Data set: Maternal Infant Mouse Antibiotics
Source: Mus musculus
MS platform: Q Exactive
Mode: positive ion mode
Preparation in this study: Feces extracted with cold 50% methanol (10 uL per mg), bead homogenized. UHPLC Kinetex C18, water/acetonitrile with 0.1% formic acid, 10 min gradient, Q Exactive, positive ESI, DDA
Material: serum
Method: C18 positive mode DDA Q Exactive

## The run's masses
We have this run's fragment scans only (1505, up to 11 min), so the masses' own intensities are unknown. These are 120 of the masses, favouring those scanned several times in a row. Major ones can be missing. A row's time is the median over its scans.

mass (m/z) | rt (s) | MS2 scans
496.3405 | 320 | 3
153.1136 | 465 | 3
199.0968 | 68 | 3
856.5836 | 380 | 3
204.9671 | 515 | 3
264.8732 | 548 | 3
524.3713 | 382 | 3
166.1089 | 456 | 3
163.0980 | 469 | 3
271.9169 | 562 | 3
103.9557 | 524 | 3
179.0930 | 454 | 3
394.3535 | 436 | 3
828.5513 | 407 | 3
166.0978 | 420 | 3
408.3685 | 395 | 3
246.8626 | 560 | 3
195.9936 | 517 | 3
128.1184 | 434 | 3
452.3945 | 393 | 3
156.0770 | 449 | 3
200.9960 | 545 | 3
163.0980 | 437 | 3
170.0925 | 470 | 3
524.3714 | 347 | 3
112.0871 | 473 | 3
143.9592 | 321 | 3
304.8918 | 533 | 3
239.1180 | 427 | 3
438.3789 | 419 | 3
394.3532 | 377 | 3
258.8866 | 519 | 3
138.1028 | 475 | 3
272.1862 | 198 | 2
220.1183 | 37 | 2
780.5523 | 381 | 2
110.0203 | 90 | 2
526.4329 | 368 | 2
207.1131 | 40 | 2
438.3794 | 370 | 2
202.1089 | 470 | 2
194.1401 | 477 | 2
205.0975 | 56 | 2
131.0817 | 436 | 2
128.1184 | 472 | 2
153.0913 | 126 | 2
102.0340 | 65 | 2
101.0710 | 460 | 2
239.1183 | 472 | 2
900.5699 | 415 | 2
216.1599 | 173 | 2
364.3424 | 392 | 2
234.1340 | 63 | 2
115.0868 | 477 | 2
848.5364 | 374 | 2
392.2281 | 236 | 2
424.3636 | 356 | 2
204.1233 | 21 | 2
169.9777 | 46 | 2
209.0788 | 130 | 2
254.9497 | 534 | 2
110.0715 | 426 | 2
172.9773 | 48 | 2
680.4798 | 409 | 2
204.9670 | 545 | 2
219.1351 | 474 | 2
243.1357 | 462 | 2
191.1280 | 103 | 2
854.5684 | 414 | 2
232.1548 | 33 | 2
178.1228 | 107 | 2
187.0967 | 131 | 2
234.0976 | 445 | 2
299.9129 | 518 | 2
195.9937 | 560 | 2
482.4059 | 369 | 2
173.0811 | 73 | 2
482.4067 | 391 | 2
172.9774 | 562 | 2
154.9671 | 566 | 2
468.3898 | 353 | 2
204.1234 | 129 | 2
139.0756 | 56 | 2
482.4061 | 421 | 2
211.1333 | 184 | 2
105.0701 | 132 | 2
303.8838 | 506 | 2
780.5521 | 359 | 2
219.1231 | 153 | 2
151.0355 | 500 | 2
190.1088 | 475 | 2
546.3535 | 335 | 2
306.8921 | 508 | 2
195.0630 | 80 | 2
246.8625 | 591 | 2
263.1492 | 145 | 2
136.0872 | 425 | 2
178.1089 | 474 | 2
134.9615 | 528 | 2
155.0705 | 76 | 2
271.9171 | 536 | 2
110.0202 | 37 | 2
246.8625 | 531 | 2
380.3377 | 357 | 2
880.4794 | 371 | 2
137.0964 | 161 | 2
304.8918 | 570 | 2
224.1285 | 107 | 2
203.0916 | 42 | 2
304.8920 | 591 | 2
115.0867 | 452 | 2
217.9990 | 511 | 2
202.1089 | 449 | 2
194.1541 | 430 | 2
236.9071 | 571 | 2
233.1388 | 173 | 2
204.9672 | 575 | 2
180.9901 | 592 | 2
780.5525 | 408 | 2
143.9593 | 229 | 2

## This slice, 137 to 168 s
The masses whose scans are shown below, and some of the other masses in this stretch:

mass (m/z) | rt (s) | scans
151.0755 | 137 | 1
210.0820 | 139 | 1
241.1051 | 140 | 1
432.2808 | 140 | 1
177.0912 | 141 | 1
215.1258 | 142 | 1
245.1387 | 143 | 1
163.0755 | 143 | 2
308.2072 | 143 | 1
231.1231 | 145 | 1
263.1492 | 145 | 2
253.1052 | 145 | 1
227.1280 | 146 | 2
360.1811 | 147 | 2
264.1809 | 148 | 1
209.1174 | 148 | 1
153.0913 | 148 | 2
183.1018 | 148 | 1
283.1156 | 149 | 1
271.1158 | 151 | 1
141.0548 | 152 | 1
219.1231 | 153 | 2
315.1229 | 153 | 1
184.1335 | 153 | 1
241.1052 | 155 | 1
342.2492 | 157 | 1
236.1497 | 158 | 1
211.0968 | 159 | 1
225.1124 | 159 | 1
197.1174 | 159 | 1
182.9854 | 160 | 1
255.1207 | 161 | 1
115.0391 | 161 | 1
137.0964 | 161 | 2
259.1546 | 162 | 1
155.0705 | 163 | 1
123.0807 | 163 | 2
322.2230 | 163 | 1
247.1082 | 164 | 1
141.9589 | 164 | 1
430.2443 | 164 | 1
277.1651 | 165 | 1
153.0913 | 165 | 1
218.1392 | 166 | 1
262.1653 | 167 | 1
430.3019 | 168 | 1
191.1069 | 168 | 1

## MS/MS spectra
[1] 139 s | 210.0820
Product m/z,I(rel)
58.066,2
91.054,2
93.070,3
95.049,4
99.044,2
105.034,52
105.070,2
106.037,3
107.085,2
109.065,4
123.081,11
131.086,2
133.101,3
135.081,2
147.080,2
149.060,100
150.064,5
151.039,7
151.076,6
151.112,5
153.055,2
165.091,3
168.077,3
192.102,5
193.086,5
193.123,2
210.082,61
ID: Formula: undetermined. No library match.

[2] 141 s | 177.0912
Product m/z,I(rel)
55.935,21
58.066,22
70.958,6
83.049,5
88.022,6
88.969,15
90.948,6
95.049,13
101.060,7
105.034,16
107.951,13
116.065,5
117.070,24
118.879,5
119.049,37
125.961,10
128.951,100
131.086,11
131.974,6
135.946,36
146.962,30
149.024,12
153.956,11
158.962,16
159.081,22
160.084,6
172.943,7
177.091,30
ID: Composition C11H13O2+; not identified further. A better scan would help confirm this. Much of the strong signal is not assigned to this ion.

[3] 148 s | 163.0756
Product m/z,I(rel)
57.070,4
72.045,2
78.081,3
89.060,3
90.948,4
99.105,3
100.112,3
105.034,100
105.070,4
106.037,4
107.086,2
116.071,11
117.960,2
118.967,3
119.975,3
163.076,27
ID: Composition C10H11O2+; not identified further. A better scan would help confirm this.
Ranked candidates for C10H10O2 [M+H]+: 0.32 Allyl benzoate, C=CCOC(=O)c1ccccc1; 0.68 something else
Peak assignments: 163.076 = precursor; 105.034 = C7H5O+ (C3H6O lost)

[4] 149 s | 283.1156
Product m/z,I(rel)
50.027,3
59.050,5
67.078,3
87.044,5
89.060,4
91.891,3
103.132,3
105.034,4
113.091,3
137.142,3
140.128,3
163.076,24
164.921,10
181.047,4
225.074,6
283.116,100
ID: Ion formula probably C12H20NaO6+. A better scan would help confirm this.
Ranked candidates for C12H20O6 [M+Na]+: 0.22 1,2,3-tripropanoylglycerol, CCC(=O)OCC(COC(=O)CC)OC(=O)CC; 0.78 something else
Peak assignments: 283.116 = precursor; 225.074 = C9H14NaO5+ (C3H6O lost); 181.047 = C7H10NaO4+; 163.076 = C10H11O2+; 105.034 = C7H5O+; 89.060 = C4H9O2+; 87.044 = C4H7O2+; 59.050 = C3H7O+

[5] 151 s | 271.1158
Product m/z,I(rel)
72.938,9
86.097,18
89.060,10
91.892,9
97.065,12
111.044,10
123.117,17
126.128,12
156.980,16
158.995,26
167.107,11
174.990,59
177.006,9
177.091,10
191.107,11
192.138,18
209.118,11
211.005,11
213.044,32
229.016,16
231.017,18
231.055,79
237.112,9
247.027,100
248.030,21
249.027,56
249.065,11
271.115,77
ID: Fragments with one fitting formula: 97.065 C6H9O+, 89.060 C4H9O2+, 86.097 C5H12N+. Possible markers: 86.097 (leucine or isoleucine immonium). Formula: undetermined. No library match.

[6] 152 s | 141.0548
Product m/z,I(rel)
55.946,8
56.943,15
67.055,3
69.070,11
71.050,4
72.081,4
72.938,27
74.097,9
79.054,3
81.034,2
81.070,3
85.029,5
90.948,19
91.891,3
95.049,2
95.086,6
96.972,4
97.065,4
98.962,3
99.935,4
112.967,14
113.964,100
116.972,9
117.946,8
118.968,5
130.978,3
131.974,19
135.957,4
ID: Ion formula probably C7H9O3+. The call may need more than this one scan. Much of the strong signal is not assigned to this ion.

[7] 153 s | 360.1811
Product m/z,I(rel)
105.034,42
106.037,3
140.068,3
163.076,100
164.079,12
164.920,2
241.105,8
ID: [M+NH4]+ of C20H22O5; best candidate, uncertain: Di(propylene glycol) dibenzoate, CC(COCC(C)OC(=O)c1ccccc1)OC(=O)c1ccccc1. Class: Benzene and substituted derivatives.
Ranked candidates for C20H22O5 [M+NH4]+: 0.62 Di(propylene glycol) dibenzoate, CC(COCC(C)OC(=O)c1ccccc1)OC(=O)c1ccccc1; 0.14 2-(2-benzoyloxypropoxy)propyl benzoate, CC(COC(=O)c1ccccc1)OCC(C)OC(=O)c1ccccc1; 0.06 2-(1-benzoyloxypropan-2-yloxy)propyl benzoate, CC(COC(=O)c1ccccc1)OC(C)COC(=O)c1ccccc1; 0.04 3-(3-benzoyloxypropoxy)propyl benzoate, O=C(OCCCOCCCOC(=O)c1ccccc1)c1ccccc1; 0.14 something else
Peak assignments: 163.076 = C10H11O2+; 105.034 = C7H5O+

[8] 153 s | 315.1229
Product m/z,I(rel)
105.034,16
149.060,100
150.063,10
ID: Likely Diethylene glycol dibenzoate, O=C(OCCOCCOC(=O)c1ccccc1)c1ccccc1 (C18H18O5, [M+H]+).
Ranked candidates for C18H18O5 [M+H]+: 0.84 Diethylene glycol dibenzoate, O=C(OCCOCCOC(=O)c1ccccc1)c1ccccc1; 0.16 something else
Peak assignments: 149.060 = C9H9O2+; 105.034 = C7H5O+ benzoyl

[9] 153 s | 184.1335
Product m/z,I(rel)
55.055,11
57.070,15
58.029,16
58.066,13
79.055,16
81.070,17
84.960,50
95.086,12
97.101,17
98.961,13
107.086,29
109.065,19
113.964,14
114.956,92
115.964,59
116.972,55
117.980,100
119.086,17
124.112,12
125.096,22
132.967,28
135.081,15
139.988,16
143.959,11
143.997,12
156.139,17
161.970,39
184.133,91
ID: Ion formula probably C10H18NO2+. Much of the strong signal is not assigned to this ion.

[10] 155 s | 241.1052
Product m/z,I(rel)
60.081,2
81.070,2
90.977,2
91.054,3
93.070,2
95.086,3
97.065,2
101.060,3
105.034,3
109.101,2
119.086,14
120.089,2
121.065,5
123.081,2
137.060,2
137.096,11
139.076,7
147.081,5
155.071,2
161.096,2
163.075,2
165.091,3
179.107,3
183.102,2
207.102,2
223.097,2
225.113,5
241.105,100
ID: [M+Na]+ of C10H18O5; a weak lead is Hydroxysebacic acid, O=C(O)CCCCCCC(O)CC(=O)O or something close to it. Another ion of the same compound would help confirm this.
Peak assignments: 241.105 = precursor; 183.102 = C10H15O3+; 165.091 = C10H13O2+; 163.075 = C10H11O2+; 155.071 = C8H11O3+; 147.081 = C10H11O+; 139.076 = C8H11O2+; 137.096 = C9H13O+; 137.060 = C8H9O2+; 123.081 = C8H11O+; 121.065 = C8H9O+; 119.086 = C9H11+; 109.101 = C8H13+; 105.034 = C7H5O+; 101.060 = C5H9O2+; 97.065 = C6H9O+; 95.086 = C7H11+; 93.070 = C7H9+; 91.054 = C7H7+; 81.070 = C6H9+

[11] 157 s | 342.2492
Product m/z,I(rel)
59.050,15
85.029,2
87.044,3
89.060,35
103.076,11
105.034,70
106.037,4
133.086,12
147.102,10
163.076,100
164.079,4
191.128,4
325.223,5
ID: Ion C15H36NO7+, likely [M+NH4]+ of C15H32O7; structure open. Class: Organooxygen compounds.
Ranked candidates for C15H32O7 [M+NH4]+: 0.27 CCOCCOCCOCCOCCOCCOCCOC; 0.73 something else
Peak assignments: 325.223 = C15H33O7+ (NH3 lost); 163.076 = C10H11O2+; 147.102 = C7H15O3+; 133.086 = C6H13O3+; 105.034 = C7H5O+; 103.076 = C5H11O2+; 89.060 = C4H9O2+; 59.050 = C3H7O+

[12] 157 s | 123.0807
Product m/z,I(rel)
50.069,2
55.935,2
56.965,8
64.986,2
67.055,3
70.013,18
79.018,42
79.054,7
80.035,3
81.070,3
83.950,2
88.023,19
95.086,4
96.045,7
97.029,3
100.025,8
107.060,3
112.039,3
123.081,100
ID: Ion C8H11O+, likely [M+H]+ of C8H10O; structure open.

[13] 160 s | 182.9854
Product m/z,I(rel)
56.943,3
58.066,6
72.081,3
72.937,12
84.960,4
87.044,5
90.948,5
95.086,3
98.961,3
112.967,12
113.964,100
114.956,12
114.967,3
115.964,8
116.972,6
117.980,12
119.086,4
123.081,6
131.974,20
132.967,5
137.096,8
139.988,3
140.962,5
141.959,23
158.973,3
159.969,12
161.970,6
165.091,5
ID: Likely inorganic or metal-containing ion.

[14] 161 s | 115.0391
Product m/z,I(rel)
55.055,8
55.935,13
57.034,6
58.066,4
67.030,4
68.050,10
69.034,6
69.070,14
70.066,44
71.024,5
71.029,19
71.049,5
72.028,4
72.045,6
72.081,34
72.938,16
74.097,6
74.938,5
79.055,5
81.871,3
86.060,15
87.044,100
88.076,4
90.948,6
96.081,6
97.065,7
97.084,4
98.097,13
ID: Neutral losses: CO to 87.044. Fragments with one fitting formula: 87.044 C4H7O2+, 71.049 C4H7O+, 69.034 C4H5O+, 55.055 C4H7+. Formula: undetermined. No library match.

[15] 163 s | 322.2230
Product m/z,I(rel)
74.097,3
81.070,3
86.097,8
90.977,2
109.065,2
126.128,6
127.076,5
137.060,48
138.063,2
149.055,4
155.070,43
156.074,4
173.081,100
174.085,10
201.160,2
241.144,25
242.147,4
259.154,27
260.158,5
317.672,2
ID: Ion C15H32NO6+, likely [M+NH4]+ of C15H28O6; structure open.
Peak assignments: 259.154 = C13H23O5+; 241.144 = C13H21O4+; 173.081 = C8H13O4+; 155.070 = C8H11O3+; 137.060 = C8H9O2+; 127.076 = C7H11O2+

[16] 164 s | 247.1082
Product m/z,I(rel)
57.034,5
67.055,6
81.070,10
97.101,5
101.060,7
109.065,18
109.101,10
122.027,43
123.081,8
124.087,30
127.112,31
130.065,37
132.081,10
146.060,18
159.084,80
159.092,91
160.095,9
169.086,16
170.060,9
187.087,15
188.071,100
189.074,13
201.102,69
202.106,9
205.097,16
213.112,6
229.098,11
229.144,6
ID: [M+H]+ of C13H14N2O3; best candidate, uncertain: N-Acetyltryptophan, CC(=O)NC(Cc1c[nH]c2ccccc12)C(=O)O. Class: Carboxylic acids and derivatives.
Ranked candidates for C13H14N2O3 [M+H]+: 0.54 N-Acetyltryptophan, CC(=O)NC(Cc1c[nH]c2ccccc12)C(=O)O; 0.46 something else
Peak assignments: 229.098 = C13H13N2O2+ (H2O lost); 205.097 = C11H13N2O2+ (C2H2O lost); 201.102 = C12H13N2O+ (CH2O2 lost); 188.071 = C11H10NO2+ (C2H5NO lost); 187.087 = C11H11N2O+ (C2H4O2 lost); 170.060 = C11H8NO+ (C2H7NO2 lost); 169.086 = C9H13O3+ (C4H2N2 lost); 159.092 = C10H11N2+ (C3H4O3 lost); 146.060 = C9H8NO+; 132.081 = C9H10N+; 130.065 = C9H8N+; 123.081 = C8H11O+; 109.065 = C7H9O+; 101.060 = C5H9O2+; 81.070 = C6H9+; 67.055 = C5H7+; 57.034 = C3H5O+

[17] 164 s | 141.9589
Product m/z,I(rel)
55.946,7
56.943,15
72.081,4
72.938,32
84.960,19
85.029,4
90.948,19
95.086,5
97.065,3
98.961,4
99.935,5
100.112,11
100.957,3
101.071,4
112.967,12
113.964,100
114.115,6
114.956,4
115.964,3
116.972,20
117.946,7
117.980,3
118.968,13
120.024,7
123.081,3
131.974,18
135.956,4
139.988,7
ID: Likely inorganic or metal-containing ion.

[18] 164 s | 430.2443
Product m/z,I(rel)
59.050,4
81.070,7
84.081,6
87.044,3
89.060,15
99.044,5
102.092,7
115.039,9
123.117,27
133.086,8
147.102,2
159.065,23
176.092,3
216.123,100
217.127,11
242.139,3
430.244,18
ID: [M+H]+ of C21H35NO8; best candidate, uncertain: COC(=O)CCC(=O)OCCN1C(C)(C)CC(OC(=O)CCC(=O)OC)CC1(C)C.
Ranked candidates for C21H35NO8 [M+H]+: 0.66 COC(=O)CCC(=O)OCCN1C(C)(C)CC(OC(=O)CCC(=O)OC)CC1(C)C; 0.34 something else
Peak assignments: 430.244 = precursor; 216.123 = C10H18NO4+; 159.065 = C7H11O4+; 133.086 = C6H13O3+; 123.117 = C9H15+; 115.039 = C5H7O3+; 102.092 = C5H12NO+; 99.044 = C5H7O2+; 89.060 = C4H9O2+; 84.081 = C5H10N+; 81.070 = C6H9+; 59.050 = C3H7O+

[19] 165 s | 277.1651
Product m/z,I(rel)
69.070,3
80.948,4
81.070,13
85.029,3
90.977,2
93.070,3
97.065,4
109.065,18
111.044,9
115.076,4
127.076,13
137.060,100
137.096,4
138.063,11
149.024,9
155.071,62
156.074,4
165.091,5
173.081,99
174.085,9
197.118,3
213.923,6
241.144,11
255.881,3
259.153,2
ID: Ion formula probably C13H25O6+.
Peak assignments: 241.144 = C13H21O4+ (2 H2O lost); 173.081 = C8H13O4+; 165.091 = C10H13O2+; 137.060 = C8H9O2+; 127.076 = C7H11O2+; 111.044 = C6H7O2+; 109.065 = C7H9O+; 81.070 = C6H9+

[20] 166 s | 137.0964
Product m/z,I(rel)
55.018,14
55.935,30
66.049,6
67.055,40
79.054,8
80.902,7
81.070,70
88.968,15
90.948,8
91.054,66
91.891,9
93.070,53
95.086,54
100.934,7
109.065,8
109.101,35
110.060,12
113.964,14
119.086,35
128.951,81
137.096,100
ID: Ion C9H13O+, likely [M+H]+ of C9H12O; structure open.
Peak assignments: 137.096 = precursor; 119.086 = C9H11+ (H2O lost); 109.101 = C8H13+ (CO lost); 109.065 = C7H9O+ (C2H4 lost); 95.086 = C7H11+ (C2H2O lost); 93.070 = C7H9+ (C2H4O lost); 91.054 = C7H7+ (C2H6O lost); 81.070 = C6H9+ (C3H4O lost); 79.054 = C6H7+ (C3H6O lost); 67.055 = C5H7+ (C4H6O lost); 55.018 = C3H3O+ (C6H10 lost)

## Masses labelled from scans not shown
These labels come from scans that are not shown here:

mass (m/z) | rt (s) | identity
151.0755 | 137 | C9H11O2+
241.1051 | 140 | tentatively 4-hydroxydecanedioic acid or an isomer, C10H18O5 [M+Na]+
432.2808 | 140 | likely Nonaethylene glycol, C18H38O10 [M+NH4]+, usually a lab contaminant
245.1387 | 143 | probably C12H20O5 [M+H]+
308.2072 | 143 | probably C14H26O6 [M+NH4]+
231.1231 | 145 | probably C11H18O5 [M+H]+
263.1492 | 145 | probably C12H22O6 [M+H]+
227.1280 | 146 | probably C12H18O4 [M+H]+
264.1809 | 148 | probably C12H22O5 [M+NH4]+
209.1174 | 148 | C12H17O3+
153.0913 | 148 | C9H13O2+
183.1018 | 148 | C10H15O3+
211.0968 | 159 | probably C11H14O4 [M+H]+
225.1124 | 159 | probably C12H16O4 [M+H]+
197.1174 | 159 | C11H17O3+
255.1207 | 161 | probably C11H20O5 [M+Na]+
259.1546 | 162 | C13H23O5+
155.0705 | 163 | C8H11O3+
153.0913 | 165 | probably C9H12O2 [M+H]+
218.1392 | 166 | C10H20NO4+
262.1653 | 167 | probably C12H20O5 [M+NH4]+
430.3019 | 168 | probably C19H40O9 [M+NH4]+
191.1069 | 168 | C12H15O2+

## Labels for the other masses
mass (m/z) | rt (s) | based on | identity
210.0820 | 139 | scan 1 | unknown
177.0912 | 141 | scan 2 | probably C11H13O2+ (the spectrum may be mixed)
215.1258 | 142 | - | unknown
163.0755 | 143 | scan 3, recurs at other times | probably C10H11O2+ (perhaps background, or a peak's tail)
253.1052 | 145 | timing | probably [M+Na]+ of the molecule that gives 231.1231 (C11H18O5)
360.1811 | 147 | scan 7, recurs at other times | tentatively Di(propylene glycol) dibenzoate, C20H22O5 [M+NH4]+, usually a lab contaminant (perhaps background, or a peak's tail)
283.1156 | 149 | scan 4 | tentatively C12H20NaO6+
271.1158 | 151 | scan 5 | unknown
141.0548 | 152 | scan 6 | tentatively C7H9O3+ (the spectrum may be mixed)
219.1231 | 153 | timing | probably [M+H]+ of the molecule that gives 241.1052 (tentatively Hydroxysebacic acid or an isomer)
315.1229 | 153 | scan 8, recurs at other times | likely Diethylene glycol dibenzoate, C18H18O5 [M+H]+, usually a lab contaminant (perhaps background, or a peak's tail)
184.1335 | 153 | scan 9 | tentatively C10H18NO2+ (the spectrum may be mixed)
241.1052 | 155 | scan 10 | tentatively Hydroxysebacic acid or an isomer, C10H18O5 [M+Na]+
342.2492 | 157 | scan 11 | probably C15H32O7 [M+NH4]+
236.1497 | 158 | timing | probably [M+NH4]+ of the molecule that gives 241.1052 (tentatively Hydroxysebacic acid or an isomer)
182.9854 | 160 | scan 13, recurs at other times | probably an inorganic or metal-containing ion (perhaps background, or a peak's tail)
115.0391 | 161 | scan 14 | unknown
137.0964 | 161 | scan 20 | probably C9H12O [M+H]+
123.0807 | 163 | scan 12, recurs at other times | probably C8H10O [M+H]+ (perhaps background, or a peak's tail)
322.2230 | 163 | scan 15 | probably C15H28O6 [M+NH4]+
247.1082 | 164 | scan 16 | tentatively N-Acetyltryptophan, C13H14N2O3 [M+H]+
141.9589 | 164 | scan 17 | probably an inorganic or metal-containing ion
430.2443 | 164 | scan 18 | tentatively COC(=O)CCC(=O)OCCN1C(C)(C)CC(OC(=O)CCC(=O)OC)CC1(C)C, C21H35NO8 [M+H]+, usually a lab contaminant
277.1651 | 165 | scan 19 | tentatively C13H25O6+

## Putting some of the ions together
- At 145 s, 2 masses probably come from one molecule, C11H18O5: 231.1231 [M+H]+ and 253.1052 [M+Na]+.
- At 155 s, 3 masses probably come from one molecule, tentatively Hydroxysebacic acid or an isomer (C10H18O5): 241.1052 [M+Na]+, 219.1231 [M+H]+ and 236.1497 [M+NH4]+.